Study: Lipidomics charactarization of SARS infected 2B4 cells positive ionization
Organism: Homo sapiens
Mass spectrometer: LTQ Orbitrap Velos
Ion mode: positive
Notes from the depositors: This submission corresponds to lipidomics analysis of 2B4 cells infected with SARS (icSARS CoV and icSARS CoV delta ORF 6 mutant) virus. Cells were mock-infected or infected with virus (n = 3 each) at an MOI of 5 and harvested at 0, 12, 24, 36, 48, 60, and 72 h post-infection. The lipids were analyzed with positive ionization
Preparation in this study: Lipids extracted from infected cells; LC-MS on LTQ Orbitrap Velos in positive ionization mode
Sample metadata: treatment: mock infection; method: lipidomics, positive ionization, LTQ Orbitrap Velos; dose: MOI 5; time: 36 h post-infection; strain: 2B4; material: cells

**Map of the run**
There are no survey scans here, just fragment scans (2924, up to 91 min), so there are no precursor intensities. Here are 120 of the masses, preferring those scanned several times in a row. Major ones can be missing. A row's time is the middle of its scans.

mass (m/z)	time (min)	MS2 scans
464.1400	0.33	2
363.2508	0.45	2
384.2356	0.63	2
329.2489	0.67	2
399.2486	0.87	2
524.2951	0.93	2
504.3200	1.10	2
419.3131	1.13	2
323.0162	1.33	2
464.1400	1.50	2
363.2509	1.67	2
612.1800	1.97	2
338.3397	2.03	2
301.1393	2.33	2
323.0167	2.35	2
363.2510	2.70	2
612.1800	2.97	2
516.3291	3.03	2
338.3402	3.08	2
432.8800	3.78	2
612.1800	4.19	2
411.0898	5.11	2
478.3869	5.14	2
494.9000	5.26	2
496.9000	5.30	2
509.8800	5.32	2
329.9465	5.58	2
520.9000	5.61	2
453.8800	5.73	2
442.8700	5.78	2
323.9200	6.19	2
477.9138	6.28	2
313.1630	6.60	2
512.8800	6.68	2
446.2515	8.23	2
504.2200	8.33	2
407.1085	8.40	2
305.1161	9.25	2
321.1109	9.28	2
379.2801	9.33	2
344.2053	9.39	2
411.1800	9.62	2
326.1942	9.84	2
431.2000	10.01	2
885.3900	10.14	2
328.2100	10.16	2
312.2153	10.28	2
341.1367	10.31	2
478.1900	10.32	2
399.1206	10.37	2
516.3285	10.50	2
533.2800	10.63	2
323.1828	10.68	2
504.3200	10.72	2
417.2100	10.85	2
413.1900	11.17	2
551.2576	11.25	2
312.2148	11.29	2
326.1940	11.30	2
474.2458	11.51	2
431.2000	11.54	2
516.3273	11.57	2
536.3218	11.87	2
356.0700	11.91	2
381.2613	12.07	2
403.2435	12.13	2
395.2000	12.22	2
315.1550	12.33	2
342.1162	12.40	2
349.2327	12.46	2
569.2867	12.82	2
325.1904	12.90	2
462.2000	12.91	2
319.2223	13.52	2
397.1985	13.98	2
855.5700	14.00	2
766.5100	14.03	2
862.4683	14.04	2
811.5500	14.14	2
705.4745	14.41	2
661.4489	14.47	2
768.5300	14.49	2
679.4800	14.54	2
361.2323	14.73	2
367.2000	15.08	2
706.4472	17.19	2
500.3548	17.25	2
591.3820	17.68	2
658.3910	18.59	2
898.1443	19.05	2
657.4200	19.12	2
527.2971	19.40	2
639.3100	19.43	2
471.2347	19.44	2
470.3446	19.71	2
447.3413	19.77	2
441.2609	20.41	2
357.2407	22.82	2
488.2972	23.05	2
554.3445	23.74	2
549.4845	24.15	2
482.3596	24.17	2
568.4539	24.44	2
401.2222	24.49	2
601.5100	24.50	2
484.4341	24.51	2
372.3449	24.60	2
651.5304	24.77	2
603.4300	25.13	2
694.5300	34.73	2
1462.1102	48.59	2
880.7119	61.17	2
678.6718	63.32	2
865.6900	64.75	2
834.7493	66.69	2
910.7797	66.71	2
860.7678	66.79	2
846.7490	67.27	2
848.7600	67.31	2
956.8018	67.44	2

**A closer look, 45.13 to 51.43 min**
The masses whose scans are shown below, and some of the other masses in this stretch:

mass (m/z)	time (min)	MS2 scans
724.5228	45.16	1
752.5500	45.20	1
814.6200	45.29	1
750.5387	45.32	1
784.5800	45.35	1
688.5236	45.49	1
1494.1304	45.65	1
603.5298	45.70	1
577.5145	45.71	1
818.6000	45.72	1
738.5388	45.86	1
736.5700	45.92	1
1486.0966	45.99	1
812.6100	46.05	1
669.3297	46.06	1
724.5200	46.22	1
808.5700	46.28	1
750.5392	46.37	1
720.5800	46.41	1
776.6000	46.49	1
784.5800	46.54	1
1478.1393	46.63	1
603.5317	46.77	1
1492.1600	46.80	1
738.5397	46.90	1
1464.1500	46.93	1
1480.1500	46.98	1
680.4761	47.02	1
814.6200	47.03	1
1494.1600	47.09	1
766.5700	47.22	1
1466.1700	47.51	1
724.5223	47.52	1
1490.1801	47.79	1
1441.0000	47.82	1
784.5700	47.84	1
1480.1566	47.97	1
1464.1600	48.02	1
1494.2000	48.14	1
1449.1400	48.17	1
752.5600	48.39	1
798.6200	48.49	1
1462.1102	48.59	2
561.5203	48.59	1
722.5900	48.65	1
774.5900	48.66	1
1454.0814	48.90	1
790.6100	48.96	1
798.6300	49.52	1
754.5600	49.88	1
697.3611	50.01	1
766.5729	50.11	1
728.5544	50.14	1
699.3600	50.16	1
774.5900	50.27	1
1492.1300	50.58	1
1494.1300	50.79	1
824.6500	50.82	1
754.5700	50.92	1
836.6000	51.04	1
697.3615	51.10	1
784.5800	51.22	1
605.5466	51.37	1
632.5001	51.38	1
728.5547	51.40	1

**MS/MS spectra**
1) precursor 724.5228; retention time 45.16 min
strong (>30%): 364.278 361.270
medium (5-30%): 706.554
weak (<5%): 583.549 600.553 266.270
Tentative composition C41H75NO7P+.

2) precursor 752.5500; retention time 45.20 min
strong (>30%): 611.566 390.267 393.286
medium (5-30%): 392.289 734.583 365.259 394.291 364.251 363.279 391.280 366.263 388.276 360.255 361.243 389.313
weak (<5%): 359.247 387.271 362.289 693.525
Formula candidates: C43H79NO7P+, score 0.11.

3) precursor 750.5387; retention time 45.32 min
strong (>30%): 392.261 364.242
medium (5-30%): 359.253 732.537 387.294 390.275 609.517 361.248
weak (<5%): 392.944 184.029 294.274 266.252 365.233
Tentative composition C43H77NO7P+.

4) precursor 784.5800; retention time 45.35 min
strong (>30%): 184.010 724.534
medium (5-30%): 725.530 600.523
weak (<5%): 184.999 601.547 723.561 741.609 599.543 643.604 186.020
Tentative composition C44H83NO8P+. A better scan would help confirm this.

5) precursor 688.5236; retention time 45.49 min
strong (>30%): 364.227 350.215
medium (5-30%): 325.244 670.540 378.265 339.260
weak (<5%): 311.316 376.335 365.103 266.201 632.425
Ion formula C38H75NO7P+; adduct and structure open. A better scan would help confirm this.

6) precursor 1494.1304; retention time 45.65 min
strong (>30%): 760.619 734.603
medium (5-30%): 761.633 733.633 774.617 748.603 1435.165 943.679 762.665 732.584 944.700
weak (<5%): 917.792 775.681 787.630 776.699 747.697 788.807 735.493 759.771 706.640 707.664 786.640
Tentative composition C80H164N2NaO16P2+. Another ion of the same compound would help confirm this. Much of the strong signal is not assigned to this ion.

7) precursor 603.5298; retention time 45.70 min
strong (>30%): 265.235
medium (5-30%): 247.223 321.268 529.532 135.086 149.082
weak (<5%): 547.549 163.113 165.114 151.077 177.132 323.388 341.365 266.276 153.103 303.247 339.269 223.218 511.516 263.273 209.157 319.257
Tentative composition C39H71O4+. A better scan would help confirm this. Much of the strong signal is not assigned to this ion.

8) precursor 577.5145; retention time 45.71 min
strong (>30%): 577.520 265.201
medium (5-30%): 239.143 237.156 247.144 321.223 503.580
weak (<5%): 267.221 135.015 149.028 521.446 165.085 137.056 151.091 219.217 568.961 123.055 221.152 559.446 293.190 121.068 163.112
Ion formula C37H69O4+; adduct and structure open. A better scan would help confirm this.

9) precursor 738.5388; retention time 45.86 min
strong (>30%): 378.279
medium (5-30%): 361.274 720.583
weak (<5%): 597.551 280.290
Tentative composition C42H77NO7P+. Likely class: Glycerophospholipids. A better scan would help confirm this.
Peak formulas, by exact mass: 361.274 C23H37O3+ | 378.279 C26H36NO+

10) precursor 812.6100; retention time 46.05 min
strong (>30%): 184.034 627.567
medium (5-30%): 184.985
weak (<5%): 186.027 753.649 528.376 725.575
Tentative composition C46H87NO8P+.

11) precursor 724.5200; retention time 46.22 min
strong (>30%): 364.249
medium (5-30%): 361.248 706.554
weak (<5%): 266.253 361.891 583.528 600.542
Tentative composition C41H75NO7P+. Likely class: Glycerophospholipids. A better scan would help confirm this.

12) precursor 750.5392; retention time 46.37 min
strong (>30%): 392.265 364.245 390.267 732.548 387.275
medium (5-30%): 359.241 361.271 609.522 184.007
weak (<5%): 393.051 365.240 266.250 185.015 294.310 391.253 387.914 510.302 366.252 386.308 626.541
Ion formula C43H77NO7P+; adduct and structure open. Likely class: Glycerophospholipids. A better scan would help confirm this.
Peak formulas, by exact mass: 361.271 C23H37O3+ | 364.245 C21H34NO4+ | 609.522 C41H69O3+ (C2H8NO4P lost)

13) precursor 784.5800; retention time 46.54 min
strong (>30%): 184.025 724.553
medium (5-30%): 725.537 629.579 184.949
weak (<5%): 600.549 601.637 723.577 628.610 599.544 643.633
A weak lead: PC 34:0, C42H84NO8P, [M+Na]+. Another ion of the same compound would help confirm this.
Peak formulas, by exact mass: 184.949 C2H2O8P+ | 629.579 C40H78NaO3+ (C2H6NO5P lost) | 724.553 C40H80NNaO6P+ (C2H4O2 lost) | 725.537 C40H79NaO7P+ (C2H5NO lost)

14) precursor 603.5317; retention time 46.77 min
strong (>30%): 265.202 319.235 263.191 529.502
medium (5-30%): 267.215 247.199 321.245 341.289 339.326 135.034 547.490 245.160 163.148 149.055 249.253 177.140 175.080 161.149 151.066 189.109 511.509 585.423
Tentative composition C39H71O4+. A better scan would help confirm this.

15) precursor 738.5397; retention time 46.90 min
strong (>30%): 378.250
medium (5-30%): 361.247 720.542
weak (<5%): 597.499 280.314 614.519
Tentative composition C42H77NO7P+. Likely class: Glycerophospholipids. A better scan would help confirm this.
Peak formulas, by exact mass: 361.247 C19H38O4P+

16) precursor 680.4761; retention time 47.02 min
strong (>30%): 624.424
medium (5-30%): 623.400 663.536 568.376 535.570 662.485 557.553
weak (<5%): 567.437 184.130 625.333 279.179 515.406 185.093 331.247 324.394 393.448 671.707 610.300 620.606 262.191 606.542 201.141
Tentative composition C42H67NO4P+. Another ion of the same compound would help confirm this.
Peak formulas, by exact mass: 624.424 C39H61O4P+•

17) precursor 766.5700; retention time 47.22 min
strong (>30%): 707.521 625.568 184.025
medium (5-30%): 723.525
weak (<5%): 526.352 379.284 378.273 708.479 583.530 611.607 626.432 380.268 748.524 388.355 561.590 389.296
Tentative composition C44H81NO7P+. A better scan would help confirm this.
Peak formulas, by exact mass: 707.521 C41H74NO6P+• | 723.525 C42H76O7P+ (C2H5N lost)

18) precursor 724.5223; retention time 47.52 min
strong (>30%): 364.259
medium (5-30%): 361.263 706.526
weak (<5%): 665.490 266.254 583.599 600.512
Ion formula C41H75NO7P+; adduct and structure open. Likely class: Glycerophospholipids.
Peak formulas, by exact mass: 364.259 C18H39NO4P+

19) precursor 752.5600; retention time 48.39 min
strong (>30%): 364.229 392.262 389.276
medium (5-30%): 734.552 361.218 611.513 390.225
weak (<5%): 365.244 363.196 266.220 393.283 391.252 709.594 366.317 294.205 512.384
Neutral losses: H2O to 734.552. Formula candidates: C43H78NO9+, score 0.73; C41H79NNaO9+, score 0.25. If right, neutral C43H77NO9, [M+H]+. If C43H78NO9+: fragment formulas: 734.552 C43H76NO8+, 392.262 C19H38NO7+, 390.225 C22H32NO5+, 364.229 C17H34NO7+, 361.218 C18H33O7+.

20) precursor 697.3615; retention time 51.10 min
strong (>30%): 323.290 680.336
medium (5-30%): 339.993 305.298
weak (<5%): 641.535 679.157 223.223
Formula C38H46ClFN10 ([M+H]+), rings plus double bonds: 20. No structure assigned.
Peak formulas, by exact mass: 323.290 C17H35N6+ | 680.336 C38H44ClFN9+ (NH3 lost)

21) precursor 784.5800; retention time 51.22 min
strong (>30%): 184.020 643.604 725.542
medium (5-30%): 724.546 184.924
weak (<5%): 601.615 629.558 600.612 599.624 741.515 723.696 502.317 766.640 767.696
Tentative composition C44H83NO8P+. A better scan would help confirm this.

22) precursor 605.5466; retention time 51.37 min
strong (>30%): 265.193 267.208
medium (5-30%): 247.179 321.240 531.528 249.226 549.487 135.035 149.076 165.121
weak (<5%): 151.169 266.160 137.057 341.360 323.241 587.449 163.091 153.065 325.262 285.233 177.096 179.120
C39H73O4+; most likely C39H74O5 as [M+H-H2O]+. No structure assigned. Likely class: Glycerolipids. A better scan would help confirm this.
Peak formulas, by exact mass: 265.193 C20H25+ | 267.208 C20H27+ | 321.240 C20H33O3+ | 549.487 C35H65O4+ (C4H8 lost)

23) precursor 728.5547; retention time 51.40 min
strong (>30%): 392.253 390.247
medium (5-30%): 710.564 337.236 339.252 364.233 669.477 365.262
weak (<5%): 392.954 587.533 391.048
Tentative composition C41H79NO7P+. Likely class: Glycerophospholipids. A better scan would help confirm this.
Peak formulas, by exact mass: 337.236 C20H33O4+ | 339.252 C20H35O4+ | 392.253 C19H39NO5P+

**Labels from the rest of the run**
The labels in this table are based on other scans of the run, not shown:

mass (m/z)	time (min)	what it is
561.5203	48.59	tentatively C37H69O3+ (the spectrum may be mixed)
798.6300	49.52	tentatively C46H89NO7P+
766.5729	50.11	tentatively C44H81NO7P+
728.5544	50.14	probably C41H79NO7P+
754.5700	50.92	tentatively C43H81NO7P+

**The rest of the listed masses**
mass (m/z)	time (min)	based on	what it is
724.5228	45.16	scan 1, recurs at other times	tentatively C41H75NO7P+ (perhaps background, or a peak's tail)
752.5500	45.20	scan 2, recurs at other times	no label (perhaps background, or a peak's tail)
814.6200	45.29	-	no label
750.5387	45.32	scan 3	tentatively C43H77NO7P+
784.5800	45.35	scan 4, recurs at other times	tentatively C44H83NO8P+ (perhaps background, or a peak's tail)
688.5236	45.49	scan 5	probably C38H75NO7P+
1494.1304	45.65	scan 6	tentatively C80H164N2NaO16P2+ (the spectrum may be mixed)
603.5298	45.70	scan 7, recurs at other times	tentatively C39H71O4+ (the spectrum may be mixed) (perhaps background, or a peak's tail)
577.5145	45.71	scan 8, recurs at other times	probably C37H69O4+ (perhaps background, or a peak's tail)
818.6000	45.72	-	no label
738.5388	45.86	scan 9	tentatively C42H77NO7P+
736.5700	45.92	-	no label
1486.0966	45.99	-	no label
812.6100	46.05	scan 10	tentatively C46H87NO8P+
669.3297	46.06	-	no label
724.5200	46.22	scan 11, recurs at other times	tentatively C41H75NO7P+ (perhaps background, or a peak's tail)
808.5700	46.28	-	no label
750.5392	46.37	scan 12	probably C43H77NO7P+
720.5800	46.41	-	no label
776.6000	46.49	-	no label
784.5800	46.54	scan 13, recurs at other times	tentatively PC 34:0, C42H84NO8P [M+Na]+ (perhaps background, or a peak's tail)
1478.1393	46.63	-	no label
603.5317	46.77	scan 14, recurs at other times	tentatively C39H71O4+ (perhaps background, or a peak's tail)
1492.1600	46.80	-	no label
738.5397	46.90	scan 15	tentatively C42H77NO7P+
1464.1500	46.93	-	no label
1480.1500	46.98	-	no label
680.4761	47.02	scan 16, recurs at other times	tentatively C42H67NO4P+ (perhaps background, or a peak's tail)
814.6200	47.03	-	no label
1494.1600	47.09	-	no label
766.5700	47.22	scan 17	tentatively C44H81NO7P+
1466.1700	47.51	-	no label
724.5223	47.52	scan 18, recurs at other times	C41H75NO7P+ (perhaps background, or a peak's tail)
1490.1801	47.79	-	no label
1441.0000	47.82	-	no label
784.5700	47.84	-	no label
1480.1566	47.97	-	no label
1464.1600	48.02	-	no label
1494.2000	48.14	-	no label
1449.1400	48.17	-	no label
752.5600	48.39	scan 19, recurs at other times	no label (perhaps background, or a peak's tail)
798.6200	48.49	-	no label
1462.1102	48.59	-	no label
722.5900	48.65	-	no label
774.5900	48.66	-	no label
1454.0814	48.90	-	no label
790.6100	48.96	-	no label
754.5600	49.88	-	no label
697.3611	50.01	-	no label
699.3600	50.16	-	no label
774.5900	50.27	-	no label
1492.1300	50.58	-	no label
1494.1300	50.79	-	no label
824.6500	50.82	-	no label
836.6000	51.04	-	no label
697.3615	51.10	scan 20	probably C38H46ClFN10 [M+H]+
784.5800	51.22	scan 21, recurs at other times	tentatively C44H83NO8P+ (perhaps background, or a peak's tail)
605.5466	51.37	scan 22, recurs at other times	probably C39H74O5 [M+H-H2O]+ (perhaps background, or a peak's tail)
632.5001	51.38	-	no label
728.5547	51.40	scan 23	tentatively C41H79NO7P+